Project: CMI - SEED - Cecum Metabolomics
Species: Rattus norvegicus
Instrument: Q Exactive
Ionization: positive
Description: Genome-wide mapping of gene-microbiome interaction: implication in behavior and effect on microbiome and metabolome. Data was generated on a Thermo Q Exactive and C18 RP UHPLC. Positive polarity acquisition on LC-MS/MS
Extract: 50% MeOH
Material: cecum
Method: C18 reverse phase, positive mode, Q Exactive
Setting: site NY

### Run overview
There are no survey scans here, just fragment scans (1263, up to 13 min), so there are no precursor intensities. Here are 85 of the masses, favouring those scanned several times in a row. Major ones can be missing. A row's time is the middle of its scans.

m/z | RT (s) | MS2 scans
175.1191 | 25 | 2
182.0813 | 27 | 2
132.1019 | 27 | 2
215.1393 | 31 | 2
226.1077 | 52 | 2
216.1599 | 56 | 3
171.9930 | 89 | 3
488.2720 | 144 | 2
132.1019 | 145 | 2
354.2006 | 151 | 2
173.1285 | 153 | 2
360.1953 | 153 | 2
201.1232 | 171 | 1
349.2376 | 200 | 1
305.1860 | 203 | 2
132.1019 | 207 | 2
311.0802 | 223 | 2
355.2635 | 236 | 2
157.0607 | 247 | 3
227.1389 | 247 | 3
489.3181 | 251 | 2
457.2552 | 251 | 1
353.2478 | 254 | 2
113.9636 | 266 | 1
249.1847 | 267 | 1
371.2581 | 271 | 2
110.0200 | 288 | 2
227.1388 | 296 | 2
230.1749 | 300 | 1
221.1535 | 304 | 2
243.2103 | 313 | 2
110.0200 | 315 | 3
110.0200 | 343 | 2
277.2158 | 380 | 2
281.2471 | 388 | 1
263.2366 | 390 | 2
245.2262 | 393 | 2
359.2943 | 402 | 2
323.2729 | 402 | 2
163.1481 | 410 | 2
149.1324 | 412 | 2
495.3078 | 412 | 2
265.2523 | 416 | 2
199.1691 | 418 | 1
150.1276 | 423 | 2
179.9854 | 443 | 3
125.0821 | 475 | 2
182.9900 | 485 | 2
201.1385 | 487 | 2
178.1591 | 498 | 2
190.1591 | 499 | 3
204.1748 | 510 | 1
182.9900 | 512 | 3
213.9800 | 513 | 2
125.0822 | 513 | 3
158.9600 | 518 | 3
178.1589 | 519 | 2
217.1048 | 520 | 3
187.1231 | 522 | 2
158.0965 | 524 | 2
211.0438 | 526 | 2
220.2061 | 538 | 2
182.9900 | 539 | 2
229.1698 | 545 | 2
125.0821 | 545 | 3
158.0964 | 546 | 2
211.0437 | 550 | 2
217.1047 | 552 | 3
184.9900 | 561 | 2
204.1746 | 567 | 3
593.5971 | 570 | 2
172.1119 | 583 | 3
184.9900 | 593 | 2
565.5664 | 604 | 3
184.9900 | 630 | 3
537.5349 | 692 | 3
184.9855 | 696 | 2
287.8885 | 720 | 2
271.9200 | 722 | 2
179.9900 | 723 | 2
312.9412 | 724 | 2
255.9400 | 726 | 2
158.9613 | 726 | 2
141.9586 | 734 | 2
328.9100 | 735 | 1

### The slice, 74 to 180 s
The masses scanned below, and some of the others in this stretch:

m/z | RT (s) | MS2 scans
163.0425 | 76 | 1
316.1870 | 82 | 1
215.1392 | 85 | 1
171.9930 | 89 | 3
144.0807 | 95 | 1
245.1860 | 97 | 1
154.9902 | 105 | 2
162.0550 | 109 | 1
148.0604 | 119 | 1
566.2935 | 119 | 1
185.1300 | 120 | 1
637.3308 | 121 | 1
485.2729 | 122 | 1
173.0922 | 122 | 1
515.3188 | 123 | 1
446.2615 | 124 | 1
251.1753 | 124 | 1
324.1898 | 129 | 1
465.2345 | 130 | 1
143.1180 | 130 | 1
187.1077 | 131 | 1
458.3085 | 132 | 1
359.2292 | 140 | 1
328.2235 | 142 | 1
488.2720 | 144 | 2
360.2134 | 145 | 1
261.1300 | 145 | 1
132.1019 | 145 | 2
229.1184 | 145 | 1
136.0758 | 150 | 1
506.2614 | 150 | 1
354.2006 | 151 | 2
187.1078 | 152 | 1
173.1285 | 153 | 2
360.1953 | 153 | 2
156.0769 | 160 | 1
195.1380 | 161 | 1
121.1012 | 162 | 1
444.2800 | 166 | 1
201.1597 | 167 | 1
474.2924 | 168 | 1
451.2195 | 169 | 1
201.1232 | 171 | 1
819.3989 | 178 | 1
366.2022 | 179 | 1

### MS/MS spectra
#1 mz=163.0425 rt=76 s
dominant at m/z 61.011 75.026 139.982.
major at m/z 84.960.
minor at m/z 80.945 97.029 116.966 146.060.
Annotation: [M+H]+ of C6H10O3S; best candidate, uncertain: 5-methylsulfanyl-3-oxopentanoic acid, CSCCC(=O)CC(=O)O.

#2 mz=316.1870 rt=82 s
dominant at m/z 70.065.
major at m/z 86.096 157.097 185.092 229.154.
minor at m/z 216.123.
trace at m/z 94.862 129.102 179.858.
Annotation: Tentatively Ser-Pro-Ile, CCC(C)C(NC(=O)C1CCCN1C(=O)C(N)CO)C(=O)O or a related isomer (C14H25N3O5, [M+H]+).
Annotated peaks: 70.065 = C4H8N+; 86.096 = C5H12N+; 129.102 = C6H13N2O+; 157.097 = C7H13N2O2+; 185.092 = C8H13N2O3+; 216.123 = C10H18NO4+; 229.154 = C11H21N2O3+

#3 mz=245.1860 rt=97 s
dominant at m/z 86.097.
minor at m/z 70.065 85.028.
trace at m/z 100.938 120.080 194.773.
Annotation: Tentatively H-Leu-Ile-OH, CCC(C)C(NC(=O)C(N)CC(C)C)C(=O)O or a related isomer (C12H24N2O3, [M+H]+). Class: Carboxylic acids and derivatives.
Annotated peaks: 70.065 = C4H8N+; 85.028 = C4H5O2+; 86.097 = C5H12N+; 120.080 = C8H10N+

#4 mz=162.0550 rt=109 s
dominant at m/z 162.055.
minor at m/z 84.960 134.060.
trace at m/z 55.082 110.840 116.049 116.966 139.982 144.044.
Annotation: Ion formula probably C9H8NO2+.

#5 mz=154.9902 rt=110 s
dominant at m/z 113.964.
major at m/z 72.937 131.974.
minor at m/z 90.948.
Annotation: Likely inorganic or metal-containing ion.

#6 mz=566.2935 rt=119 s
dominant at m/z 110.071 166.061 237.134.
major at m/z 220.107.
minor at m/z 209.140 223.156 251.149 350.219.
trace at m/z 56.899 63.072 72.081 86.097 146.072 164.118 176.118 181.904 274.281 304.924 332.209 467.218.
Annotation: Ion formula probably C25H40N7O8+.
Annotated peaks: 72.081 = C4H10N+; 86.097 = C5H12N+; 110.071 = C5H8N3+; 146.072 = C8H8N3+; 164.118 = C9H14N3+; 166.061 = C7H8N3O2+; 176.118 = C10H14N3+; 209.140 = C10H17N4O+; 220.107 = C11H14N3O2+; 223.156 = C11H19N4O+; 332.209 = C17H26N5O2+

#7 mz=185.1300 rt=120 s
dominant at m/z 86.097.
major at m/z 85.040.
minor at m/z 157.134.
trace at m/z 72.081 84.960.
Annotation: C9H17N2O2+; most likely C9H16N2O2 as [M+H]+. No structure assigned.
Annotated peaks: 72.081 = C4H10N+; 85.040 = C3H5N2O+; 86.097 = C5H12N+; 157.134 = C8H17N2O+

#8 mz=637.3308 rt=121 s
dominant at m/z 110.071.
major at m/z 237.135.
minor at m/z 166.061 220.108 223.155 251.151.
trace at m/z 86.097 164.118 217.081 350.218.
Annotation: Low-mass fragments fit 164.118 C9H14N3+, 110.071 C5H8N3+, 86.097 C5H12N+. Possible markers: 110.071 (histidine immonium).

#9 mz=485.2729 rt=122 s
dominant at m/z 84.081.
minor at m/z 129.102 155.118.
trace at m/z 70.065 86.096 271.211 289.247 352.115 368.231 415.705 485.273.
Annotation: Low-mass fragments fit 155.118 C8H15N2O+, 129.102 C6H13N2O+, 86.096 C5H12N+, 84.081 C5H10N+, 70.065 C4H8N+. Possible markers: 84.081 (lysine or pipecolate immonium).

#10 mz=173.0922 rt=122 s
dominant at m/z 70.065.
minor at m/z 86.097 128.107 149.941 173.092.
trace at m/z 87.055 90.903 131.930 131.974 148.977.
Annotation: Tentatively H-pro-gly-oh, O=C(O)CNC(=O)C1CCCN1 or a related isomer (C7H12N2O3, [M+H]+). A better scan would help confirm this.
Annotated peaks: 70.065 = C4H8N+; 86.097 = C5H12N+; 87.055 = C3H7N2O+; 173.092 = C7H13N2O3+ precursor

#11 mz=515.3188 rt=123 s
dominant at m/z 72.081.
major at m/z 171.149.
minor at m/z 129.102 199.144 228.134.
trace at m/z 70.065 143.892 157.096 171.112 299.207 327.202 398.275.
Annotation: C23H43N6O7+; most likely C23H42N6O7 as [M+H]+. No structure assigned. Class: Carboxylic acids and derivatives.
Ranked candidates for C23H42N6O7 [M+H]+: CC(NC(=O)C(NC(=O)C(C)NC(=O)CNC(=O)C(NC(=O)C(N)C(C)C)C(C)C)C(C)C)C(=O)O (in silico) (0.13); none of these (0.87)
Annotated peaks: 70.065 = C4H8N+; 72.081 = C4H10N+; 129.102 = C6H13N2O+; 171.112 = C8H15N2O2+; 171.149 = C9H19N2O+; 199.144 = C10H19N2O2+; 228.134 = C10H18N3O3+; 299.207 = C14H27N4O3+; 327.202 = C15H27N4O4+; 398.275 = C19H36N5O4+

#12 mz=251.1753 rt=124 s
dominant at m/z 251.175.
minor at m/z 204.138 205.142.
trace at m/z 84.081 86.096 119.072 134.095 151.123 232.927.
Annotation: Ion formula probably C14H23N2O2+. A better scan would help confirm this.
Annotated peaks: 84.081 = C5H10N+; 86.096 = C5H12N+; 119.072 = C8H9N+•; 134.095 = C9H12N+; 151.123 = C9H15N2+; 204.138 = C13H18NO+; 251.175 = C14H23N2O2+ precursor

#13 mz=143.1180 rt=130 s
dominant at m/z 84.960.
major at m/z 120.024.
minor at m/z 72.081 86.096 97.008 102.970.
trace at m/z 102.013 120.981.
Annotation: C7H15N2O+; most likely C7H14N2O as [M+H]+. No structure assigned. Some main peaks are unassigned, so the spectrum may be mixed.

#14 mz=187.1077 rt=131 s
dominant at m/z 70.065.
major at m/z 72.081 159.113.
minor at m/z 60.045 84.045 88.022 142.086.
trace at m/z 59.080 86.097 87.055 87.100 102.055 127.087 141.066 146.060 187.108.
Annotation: C8H15N2O3+; most likely C8H14N2O3 as [M+H]+. No structure assigned.
Ranked candidates for C8H14N2O3 [M+H]+: H-pro-ala-oh, CC(NC(=O)C1CCCN1)C(=O)O (0.31); 3-(hydroxymethyl)-6-propan-2-ylpiperazine-2,5-dione, CC(C)C1NC(=O)C(CO)NC1=O (0.03); none of these (0.66)
Annotated peaks: 60.045 = C2H6NO+; 70.065 = C4H8N+; 72.081 = C4H10N+; 84.045 = C4H6NO+; 86.097 = C5H12N+; 87.055 = C3H7N2O+; 102.055 = C4H8NO2+; 127.087 = C6H11N2O+; 141.066 = C6H9N2O2+; 142.086 = C7H12NO2+; 159.113 = C7H15N2O2+; 187.108 = C8H15N2O3+ precursor

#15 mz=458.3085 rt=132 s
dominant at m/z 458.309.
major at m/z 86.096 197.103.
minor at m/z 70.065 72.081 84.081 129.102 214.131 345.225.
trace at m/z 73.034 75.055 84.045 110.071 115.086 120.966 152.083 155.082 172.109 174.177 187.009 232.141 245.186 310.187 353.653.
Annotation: C20H40N7O5+; most likely C20H39N7O5 as [M+H]+. No structure assigned.
Annotated peaks: 70.065 = C4H8N+; 72.081 = C4H10N+; 75.055 = C2H7N2O+; 84.045 = C4H6NO+; 84.081 = C5H10N+; 86.096 = C5H12N+; 110.071 = C5H8N3+; 115.086 = C5H11N2O+; 129.102 = C6H13N2O+; 152.083 = C7H10N3O+; 155.082 = C7H11N2O2+; 172.109 = C7H14N3O2+; 187.009 = C4H3N4O5+; 197.103 = C8H13N4O2+; 214.131 = C8H16N5O2+; 232.141 = C8H18N5O3+; 245.186 = C12H25N2O3+; 310.187 = C14H24N5O3+; 345.225 = C14H29N6O4+; 458.309 = C20H40N7O5+ precursor

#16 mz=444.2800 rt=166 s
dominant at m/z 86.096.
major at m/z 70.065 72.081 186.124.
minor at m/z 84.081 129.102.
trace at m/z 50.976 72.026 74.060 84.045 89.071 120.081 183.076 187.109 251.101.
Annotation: C20H38N5O6+; most likely C20H37N5O6 as [M+H]+. No structure assigned.
Annotated peaks: 70.065 = C4H8N+; 72.081 = C4H10N+; 74.060 = C3H8NO+; 84.045 = C4H6NO+; 84.081 = C5H10N+; 86.096 = C5H12N+; 89.071 = C3H9N2O+; 120.081 = C8H10N+; 129.102 = C6H13N2O+; 183.076 = C8H11N2O3+; 186.124 = C8H16N3O2+

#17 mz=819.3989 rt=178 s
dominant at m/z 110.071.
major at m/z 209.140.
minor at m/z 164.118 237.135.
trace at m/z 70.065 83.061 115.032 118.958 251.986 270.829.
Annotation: Low-mass fragments fit 164.118 C9H14N3+, 110.071 C5H8N3+, 70.065 C4H8N+. Possible markers: 110.071 (histidine immonium).

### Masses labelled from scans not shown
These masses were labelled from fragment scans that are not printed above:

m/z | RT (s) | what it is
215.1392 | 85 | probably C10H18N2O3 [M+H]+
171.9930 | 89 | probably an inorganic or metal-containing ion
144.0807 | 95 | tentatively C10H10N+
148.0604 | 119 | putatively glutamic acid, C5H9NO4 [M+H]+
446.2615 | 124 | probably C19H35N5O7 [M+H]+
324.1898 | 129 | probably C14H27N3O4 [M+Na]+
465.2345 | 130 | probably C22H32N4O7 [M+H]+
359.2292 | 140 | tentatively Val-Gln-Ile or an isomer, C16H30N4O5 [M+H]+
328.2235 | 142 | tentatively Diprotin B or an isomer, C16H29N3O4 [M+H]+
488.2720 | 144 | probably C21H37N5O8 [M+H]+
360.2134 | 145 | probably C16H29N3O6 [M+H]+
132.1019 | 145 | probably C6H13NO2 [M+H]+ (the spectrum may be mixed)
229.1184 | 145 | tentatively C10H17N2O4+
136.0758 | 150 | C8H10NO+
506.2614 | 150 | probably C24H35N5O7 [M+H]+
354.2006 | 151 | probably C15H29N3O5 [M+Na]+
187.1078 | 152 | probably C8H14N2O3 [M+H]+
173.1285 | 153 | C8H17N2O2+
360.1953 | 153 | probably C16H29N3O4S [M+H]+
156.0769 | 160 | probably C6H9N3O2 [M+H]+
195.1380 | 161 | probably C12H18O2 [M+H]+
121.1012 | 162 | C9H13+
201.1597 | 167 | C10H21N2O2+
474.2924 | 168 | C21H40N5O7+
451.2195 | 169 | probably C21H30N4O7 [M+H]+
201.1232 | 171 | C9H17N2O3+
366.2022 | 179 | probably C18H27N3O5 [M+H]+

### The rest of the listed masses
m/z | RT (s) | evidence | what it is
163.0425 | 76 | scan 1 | tentatively 5-methylsulfanyl-3-oxopentanoic acid, C6H10O3S [M+H]+
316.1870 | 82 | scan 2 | tentatively Ser-Pro-Ile or an isomer, C14H25N3O5 [M+H]+
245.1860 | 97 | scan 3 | tentatively H-Leu-Ile-OH or an isomer, C12H24N2O3 [M+H]+
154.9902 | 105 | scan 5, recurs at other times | probably an inorganic or metal-containing ion (perhaps background, or a peak's tail)
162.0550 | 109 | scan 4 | tentatively C9H8NO2+
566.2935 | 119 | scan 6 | tentatively C25H40N7O8+
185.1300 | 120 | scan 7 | probably C9H16N2O2 [M+H]+
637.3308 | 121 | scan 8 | unknown
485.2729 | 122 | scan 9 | unknown
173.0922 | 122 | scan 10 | tentatively H-pro-gly-oh or an isomer, C7H12N2O3 [M+H]+
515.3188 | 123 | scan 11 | probably C23H42N6O7 [M+H]+
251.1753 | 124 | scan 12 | tentatively C14H23N2O2+
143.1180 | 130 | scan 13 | probably C7H14N2O [M+H]+ (the spectrum may be mixed)
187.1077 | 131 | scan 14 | probably C8H14N2O3 [M+H]+
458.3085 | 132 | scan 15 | probably C20H39N7O5 [M+H]+
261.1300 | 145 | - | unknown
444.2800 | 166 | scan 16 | probably C20H37N5O6 [M+H]+
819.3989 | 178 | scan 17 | unknown